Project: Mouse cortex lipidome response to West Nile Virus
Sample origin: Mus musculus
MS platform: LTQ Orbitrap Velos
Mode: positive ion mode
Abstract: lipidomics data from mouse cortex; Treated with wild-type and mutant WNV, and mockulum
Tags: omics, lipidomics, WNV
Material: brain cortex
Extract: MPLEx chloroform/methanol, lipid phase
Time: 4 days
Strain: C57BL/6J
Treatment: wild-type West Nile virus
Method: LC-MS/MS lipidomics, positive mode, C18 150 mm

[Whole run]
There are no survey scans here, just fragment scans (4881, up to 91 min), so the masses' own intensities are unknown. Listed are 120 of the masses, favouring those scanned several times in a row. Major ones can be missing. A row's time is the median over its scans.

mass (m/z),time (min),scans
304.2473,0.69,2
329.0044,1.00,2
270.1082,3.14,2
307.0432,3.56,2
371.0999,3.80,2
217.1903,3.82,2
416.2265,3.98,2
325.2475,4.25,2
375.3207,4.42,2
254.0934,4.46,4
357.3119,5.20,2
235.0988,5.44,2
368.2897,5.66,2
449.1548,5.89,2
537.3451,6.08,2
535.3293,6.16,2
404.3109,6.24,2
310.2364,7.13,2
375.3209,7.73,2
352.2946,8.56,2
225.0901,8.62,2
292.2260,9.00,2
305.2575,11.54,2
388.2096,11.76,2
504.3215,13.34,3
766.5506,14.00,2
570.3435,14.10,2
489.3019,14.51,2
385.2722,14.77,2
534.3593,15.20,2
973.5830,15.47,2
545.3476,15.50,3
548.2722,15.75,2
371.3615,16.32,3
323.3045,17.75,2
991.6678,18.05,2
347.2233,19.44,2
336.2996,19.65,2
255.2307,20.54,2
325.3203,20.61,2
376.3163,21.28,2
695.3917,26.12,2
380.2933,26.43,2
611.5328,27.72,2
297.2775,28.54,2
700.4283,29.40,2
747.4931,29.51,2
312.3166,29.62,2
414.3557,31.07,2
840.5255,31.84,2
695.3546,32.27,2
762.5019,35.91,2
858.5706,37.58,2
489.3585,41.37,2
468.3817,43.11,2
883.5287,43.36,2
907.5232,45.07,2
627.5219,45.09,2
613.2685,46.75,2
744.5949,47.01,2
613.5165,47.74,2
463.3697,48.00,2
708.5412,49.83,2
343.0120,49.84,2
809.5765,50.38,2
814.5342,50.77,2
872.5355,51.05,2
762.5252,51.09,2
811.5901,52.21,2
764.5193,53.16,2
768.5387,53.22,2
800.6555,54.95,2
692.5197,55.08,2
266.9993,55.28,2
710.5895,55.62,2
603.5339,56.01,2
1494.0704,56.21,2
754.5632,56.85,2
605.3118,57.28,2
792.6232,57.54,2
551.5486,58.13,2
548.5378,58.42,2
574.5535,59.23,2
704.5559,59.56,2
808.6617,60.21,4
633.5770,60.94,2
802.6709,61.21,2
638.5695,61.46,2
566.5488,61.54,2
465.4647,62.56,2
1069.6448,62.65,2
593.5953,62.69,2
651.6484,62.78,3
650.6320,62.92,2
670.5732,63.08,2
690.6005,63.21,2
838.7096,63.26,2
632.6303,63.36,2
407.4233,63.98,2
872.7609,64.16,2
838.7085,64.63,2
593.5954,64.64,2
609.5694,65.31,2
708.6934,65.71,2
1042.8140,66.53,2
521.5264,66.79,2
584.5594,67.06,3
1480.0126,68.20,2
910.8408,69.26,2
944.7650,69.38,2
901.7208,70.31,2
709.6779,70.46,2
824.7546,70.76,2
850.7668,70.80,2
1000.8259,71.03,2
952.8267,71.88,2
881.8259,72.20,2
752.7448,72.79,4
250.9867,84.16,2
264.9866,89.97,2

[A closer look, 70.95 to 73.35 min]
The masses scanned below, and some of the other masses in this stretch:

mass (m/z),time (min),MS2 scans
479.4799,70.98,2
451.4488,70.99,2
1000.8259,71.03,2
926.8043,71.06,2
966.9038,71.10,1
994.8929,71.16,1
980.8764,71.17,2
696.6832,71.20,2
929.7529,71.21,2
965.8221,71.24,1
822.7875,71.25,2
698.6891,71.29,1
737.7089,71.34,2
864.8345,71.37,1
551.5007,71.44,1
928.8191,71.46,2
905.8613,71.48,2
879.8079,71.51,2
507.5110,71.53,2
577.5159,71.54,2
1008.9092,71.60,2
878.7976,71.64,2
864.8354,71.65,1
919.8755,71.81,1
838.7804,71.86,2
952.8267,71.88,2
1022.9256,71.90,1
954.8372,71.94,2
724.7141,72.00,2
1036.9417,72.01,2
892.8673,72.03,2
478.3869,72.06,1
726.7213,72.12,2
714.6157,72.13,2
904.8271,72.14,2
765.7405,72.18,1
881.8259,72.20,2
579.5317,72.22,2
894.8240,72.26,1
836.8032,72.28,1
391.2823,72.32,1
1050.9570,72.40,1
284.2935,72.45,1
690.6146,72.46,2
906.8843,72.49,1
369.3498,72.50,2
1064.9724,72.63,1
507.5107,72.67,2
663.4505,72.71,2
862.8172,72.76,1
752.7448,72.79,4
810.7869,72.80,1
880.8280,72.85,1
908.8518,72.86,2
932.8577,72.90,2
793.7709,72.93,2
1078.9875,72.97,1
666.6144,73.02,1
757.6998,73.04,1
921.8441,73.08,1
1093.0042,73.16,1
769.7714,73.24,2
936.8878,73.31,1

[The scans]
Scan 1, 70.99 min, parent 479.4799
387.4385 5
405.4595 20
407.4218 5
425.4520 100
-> Best ion formula, uncertain: C32H63O2+. This scan alone may not settle the call.

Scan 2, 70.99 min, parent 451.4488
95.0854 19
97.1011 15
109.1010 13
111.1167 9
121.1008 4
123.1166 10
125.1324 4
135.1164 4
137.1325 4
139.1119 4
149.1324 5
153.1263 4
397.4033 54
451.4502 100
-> Tentative formulas, best first: C30H59O2+, score 0.89. Under C30H59O2+: assigned product ions: 397.4033 C26H53O2+, 153.1263 C10H17O+, 149.1324 C11H17+, 139.1119 C9H15O+, 137.1325 C10H17+, 135.1164 C10H15+, 125.1324 C9H17+, 123.1166 C9H15+, 121.1008 C9H13+, 111.1167 C8H15+, 109.1010 C8H13+, 97.1011 C7H13+, 95.0854 C7H11+.

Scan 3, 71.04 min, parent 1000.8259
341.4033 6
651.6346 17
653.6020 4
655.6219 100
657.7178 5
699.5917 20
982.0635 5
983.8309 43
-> Best ion formula, uncertain: C65H110NO6+.
Annotated peaks:
  653.6020 C48H77+
  655.6219 C41H83O5+
  699.5917 C45H79O5+
  983.8309 C65H109NO5+•

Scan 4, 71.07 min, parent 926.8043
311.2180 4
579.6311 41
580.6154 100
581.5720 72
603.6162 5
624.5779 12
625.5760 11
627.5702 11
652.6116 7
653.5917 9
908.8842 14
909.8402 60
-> Best ion formula, uncertain: C59H106NO6+. The selected precursor is its M+2 isotope peak.

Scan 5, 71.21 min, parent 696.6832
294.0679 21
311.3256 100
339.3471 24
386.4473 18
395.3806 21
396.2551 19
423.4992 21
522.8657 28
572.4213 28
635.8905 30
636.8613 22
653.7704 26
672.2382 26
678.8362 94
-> Best ion formula, uncertain: C44H90NO4+.

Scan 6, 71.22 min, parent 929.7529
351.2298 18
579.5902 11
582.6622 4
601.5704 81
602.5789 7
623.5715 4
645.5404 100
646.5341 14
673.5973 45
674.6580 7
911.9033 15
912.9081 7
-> Best ion formula, uncertain: C59H102NaO6+.
Annotated peaks:
  601.5704 C44H73+
  623.5715 C41H76NaO2+
  645.5404 C39H74NaO5+

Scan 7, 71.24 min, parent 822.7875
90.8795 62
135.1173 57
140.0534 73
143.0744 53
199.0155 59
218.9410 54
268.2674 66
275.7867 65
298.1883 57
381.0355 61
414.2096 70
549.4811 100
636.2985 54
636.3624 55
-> Best ion formula, uncertain: C52H104NO5+.

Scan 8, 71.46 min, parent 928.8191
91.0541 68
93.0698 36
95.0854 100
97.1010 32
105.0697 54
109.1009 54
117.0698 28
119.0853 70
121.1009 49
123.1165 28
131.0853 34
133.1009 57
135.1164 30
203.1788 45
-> Best ion formula, uncertain: C59H108NO6+.

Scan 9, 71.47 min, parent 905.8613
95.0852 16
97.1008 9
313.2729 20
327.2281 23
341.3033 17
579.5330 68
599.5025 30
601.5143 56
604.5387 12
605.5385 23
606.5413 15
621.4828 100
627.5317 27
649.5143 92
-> Best ion formula, uncertain: C57H113N2O5+. Another ion of the same compound would help confirm this.

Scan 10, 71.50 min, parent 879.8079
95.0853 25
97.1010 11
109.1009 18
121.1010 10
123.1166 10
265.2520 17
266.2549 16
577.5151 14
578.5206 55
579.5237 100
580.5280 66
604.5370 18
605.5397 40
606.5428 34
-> Best ion formula, uncertain: C54H107N2O6+. This scan alone may not settle the call.
Annotated peaks:
  95.0853 C7H11+
  97.1010 C7H13+
  109.1009 C8H13+
  121.1010 C9H13+
  123.1166 C9H15+
  265.2520 C18H33O+
  580.5280 C36H70NO4+
  606.5428 C38H72NO4+

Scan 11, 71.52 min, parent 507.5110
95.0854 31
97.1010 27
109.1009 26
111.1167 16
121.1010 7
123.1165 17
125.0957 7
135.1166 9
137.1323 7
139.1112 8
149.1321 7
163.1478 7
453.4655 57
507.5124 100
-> Best ion formula, uncertain: C34H67O2+.
Annotated peaks:
  95.0854 C7H11+
  97.1010 C7H13+
  109.1009 C8H13+
  111.1167 C8H15+
  121.1010 C9H13+
  123.1165 C9H15+
  125.0957 C8H13O+
  135.1166 C10H15+
  137.1323 C10H17+
  139.1112 C9H15O+
  149.1321 C11H17+
  163.1478 C12H19+
  453.4655 C30H61O2+ (loss of C4H6)
  507.5124 C34H67O2+ (precursor)

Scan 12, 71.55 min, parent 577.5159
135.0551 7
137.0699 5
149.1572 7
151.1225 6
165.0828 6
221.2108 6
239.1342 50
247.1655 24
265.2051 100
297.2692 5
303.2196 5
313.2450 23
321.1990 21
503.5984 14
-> Best ion formula, uncertain: C37H69O4+. This scan alone may not settle the call.

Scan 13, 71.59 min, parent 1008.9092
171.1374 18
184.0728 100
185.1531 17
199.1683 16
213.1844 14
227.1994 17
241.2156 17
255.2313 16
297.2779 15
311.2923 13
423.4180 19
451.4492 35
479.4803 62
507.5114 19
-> No annotation.

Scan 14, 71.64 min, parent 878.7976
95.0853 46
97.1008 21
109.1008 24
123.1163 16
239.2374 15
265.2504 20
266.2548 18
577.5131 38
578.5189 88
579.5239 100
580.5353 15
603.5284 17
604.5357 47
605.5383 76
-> Low-mass fragments fit 123.1163 C9H15+, 109.1008 C8H13+, 97.1008 C7H13+, 95.0853 C7H11+.

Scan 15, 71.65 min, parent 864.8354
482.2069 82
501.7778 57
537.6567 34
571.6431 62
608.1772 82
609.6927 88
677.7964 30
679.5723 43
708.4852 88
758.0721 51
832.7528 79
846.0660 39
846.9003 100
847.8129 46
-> Best ion formula, uncertain: C55H110NO5+. This scan alone may not settle the call.

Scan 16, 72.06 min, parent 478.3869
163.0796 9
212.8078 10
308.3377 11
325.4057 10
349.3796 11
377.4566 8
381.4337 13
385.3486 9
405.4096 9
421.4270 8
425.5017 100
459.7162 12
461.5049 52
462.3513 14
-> Best ion formula, uncertain: C29H52NO4+.

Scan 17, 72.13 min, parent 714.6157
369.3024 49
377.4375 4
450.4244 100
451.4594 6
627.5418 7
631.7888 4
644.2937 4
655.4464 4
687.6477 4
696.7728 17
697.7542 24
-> Best ion formula, uncertain: C49H80NO2+. This scan alone may not settle the call.

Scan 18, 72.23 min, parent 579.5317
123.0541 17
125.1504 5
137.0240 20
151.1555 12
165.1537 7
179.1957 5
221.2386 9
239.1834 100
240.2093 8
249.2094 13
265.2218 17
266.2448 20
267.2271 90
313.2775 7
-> Ion formula C37H71O4+; adduct and structure open. This scan alone may not settle the call.

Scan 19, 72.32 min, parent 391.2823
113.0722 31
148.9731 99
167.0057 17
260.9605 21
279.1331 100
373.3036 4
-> Best ion formula, uncertain: C24H39O4+. This scan alone may not settle the call. Much of the strong signal is not assigned to this ion.

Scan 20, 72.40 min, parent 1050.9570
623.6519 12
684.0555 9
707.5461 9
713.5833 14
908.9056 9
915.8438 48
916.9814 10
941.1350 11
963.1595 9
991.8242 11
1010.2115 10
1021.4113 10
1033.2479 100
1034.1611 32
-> Best ion formula, uncertain: C65H128NO8+. This scan alone may not settle the call.

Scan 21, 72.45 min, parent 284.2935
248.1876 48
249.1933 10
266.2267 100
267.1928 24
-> Best ion formula, uncertain: C18H38NO+. This scan alone may not settle the call.

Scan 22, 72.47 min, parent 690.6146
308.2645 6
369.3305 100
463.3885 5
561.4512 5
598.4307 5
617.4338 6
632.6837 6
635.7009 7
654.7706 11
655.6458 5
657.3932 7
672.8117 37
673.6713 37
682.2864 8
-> Best ion formula, uncertain: C47H80NO2+. This scan alone may not settle the call.

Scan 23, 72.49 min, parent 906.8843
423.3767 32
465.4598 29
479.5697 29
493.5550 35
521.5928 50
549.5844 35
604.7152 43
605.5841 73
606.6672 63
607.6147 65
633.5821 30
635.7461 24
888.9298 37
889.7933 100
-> Best ion formula, uncertain: C58H116NO5+. This scan alone may not settle the call.

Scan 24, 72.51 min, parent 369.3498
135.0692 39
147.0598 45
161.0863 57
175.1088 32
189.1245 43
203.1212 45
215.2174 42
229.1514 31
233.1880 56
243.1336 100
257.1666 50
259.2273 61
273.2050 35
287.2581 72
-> Ion formula C27H45+; adduct and structure open. This scan alone may not settle the call. Much of the strong signal is not assigned to this ion.

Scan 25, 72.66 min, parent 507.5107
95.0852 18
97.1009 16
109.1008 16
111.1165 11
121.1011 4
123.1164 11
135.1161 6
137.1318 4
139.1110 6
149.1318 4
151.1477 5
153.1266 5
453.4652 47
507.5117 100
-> Best ion formula, uncertain: C34H67O2+.
Annotated peaks:
  95.0852 C7H11+
  97.1009 C7H13+
  109.1008 C8H13+
  111.1165 C8H15+
  121.1011 C9H13+
  123.1164 C9H15+
  135.1161 C10H15+
  137.1318 C10H17+
  139.1110 C9H15O+
  149.1318 C11H17+
  151.1477 C11H19+
  153.1266 C10H17O+
  453.4652 C30H61O2+ (loss of C4H6)
  507.5117 C34H67O2+ (precursor)

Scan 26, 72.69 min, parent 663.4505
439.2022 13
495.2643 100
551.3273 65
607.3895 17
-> Likely Tris(2,4-di-tert-butylphenyl)phosphate, CC(C)(C)c1ccc(OP(=O)(Oc2ccc(C(C)(C)C)cc2C(C)(C)C)Oc2ccc(C(C)(C)C)cc2C(C)(C)C)c(C(C)(C)C)c1 (C42H63O4P, [M+H]+). Likely class: Organic phosphoric acids and derivatives.
Annotated peaks:
  439.2022 C26H32O4P+
  495.2643 C30H40O4P+
  551.3273 C34H48O4P+
  607.3895 C38H56O4P+ (loss of C4H8)
Structure candidates for C42H63O4P [M+H]+, most likely first:
  Tris(2,4-di-tert-butylphenyl)phosphate, CC(C)(C)c1ccc(OP(=O)(Oc2ccc(C(C)(C)C)cc2C(C)(C)C)Oc2ccc(C(C)(C)C)cc2C(C)(C)C)c(C(C)(C)C)c1: 0.80
  tris(3,5-ditert-butylphenyl) phosphate, CC(C)(C)c1cc(OP(=O)(Oc2cc(C(C)(C)C)cc(C(C)(C)C)c2)Oc2cc(C(C)(C)C)cc(C(C)(C)C)c2)cc(C(C)(C)C)c1: 0.04
  other: 0.16

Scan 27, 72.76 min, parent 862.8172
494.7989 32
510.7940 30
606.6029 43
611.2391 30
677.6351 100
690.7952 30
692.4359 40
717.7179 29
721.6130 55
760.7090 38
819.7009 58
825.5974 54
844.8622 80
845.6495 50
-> Best ion formula, uncertain: C55H108NO5+. This scan alone may not settle the call.

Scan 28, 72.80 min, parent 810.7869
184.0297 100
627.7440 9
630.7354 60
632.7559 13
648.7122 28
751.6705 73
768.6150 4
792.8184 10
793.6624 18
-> Best ion formula, uncertain: C51H104NO5+.

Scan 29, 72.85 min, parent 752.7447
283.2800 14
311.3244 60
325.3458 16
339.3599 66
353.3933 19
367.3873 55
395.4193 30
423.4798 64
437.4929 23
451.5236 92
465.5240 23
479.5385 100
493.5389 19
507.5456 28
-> Best ion formula, uncertain: C48H98NO4+. This scan alone may not settle the call.

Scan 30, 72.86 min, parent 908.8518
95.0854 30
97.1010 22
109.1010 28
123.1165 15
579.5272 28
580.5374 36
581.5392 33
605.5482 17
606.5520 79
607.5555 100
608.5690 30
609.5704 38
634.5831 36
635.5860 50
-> Best ion formula, uncertain: C57H112NO6+. The selected precursor is its M+2 isotope peak.

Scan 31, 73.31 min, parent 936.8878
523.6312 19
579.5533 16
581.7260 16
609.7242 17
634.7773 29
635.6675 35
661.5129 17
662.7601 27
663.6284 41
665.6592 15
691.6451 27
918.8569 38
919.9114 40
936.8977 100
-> Best ion formula, uncertain: C59H118NO6+.

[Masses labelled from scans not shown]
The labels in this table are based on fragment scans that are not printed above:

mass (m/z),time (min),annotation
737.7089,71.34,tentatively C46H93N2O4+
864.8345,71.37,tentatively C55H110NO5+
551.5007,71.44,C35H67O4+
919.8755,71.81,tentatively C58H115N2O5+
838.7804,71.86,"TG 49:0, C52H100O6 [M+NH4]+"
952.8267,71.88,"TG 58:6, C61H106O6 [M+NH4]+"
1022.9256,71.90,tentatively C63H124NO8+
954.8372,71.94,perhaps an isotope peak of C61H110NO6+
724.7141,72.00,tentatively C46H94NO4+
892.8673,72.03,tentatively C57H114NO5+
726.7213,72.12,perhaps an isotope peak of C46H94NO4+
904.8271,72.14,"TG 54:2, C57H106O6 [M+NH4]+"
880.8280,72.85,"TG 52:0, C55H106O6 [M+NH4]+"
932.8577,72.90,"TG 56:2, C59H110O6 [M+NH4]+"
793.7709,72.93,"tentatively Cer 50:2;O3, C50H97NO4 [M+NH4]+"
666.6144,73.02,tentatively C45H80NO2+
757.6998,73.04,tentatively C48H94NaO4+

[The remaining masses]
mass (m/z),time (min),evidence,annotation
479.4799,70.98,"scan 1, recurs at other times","tentatively C32H63O2+ (perhaps background, or a peak's tail)"
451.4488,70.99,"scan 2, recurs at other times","unknown (perhaps background, or a peak's tail)"
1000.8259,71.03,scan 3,tentatively C65H110NO6+
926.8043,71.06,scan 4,perhaps an isotope peak of C59H106NO6+
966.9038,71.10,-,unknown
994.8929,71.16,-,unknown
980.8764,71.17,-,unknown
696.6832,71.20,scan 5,tentatively C44H90NO4+
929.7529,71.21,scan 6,tentatively C59H102NaO6+
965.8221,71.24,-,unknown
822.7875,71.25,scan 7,tentatively C52H104NO5+
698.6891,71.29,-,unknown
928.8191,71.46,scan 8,perhaps an isotope peak of C59H108NO6+
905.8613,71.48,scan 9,tentatively C57H113N2O5+
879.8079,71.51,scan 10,tentatively C54H107N2O6+
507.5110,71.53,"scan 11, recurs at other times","tentatively C34H67O2+ (perhaps background, or a peak's tail)"
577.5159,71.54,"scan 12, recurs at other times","tentatively C37H69O4+ (perhaps background, or a peak's tail)"
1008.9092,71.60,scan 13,unknown
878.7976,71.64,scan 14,unknown
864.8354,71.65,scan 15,tentatively C55H110NO5+
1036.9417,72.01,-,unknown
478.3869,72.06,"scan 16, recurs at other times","tentatively C29H52NO4+ (perhaps background, or a peak's tail)"
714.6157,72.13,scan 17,tentatively C49H80NO2+
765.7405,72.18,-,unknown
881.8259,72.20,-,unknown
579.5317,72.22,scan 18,probably C37H71O4+
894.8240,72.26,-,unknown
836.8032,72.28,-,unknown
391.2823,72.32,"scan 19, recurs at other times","tentatively C24H39O4+ (the spectrum may be mixed) (perhaps background, or a peak's tail)"
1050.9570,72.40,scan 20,tentatively C65H128NO8+
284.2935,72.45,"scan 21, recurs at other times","tentatively C18H38NO+ (perhaps background, or a peak's tail)"
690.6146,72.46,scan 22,tentatively C47H80NO2+
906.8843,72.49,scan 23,tentatively C58H116NO5+
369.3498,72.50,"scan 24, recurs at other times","probably C27H45+ (the spectrum may be mixed) (perhaps background, or a peak's tail)"
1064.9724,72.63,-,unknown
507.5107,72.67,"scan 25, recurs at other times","tentatively C34H67O2+ (perhaps background, or a peak's tail)"
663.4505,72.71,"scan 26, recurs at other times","likely Tris(2,4-di-tert-butylphenyl)phosphate, C42H63O4P [M+H]+, usually a lab contaminant (perhaps background, or a peak's tail)"
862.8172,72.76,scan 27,tentatively C55H108NO5+
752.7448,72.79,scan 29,tentatively C48H98NO4+
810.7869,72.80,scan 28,tentatively C51H104NO5+
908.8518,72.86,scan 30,perhaps an isotope peak of C57H112NO6+
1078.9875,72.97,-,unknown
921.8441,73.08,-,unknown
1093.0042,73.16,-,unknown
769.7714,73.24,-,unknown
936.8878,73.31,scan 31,tentatively C59H118NO6+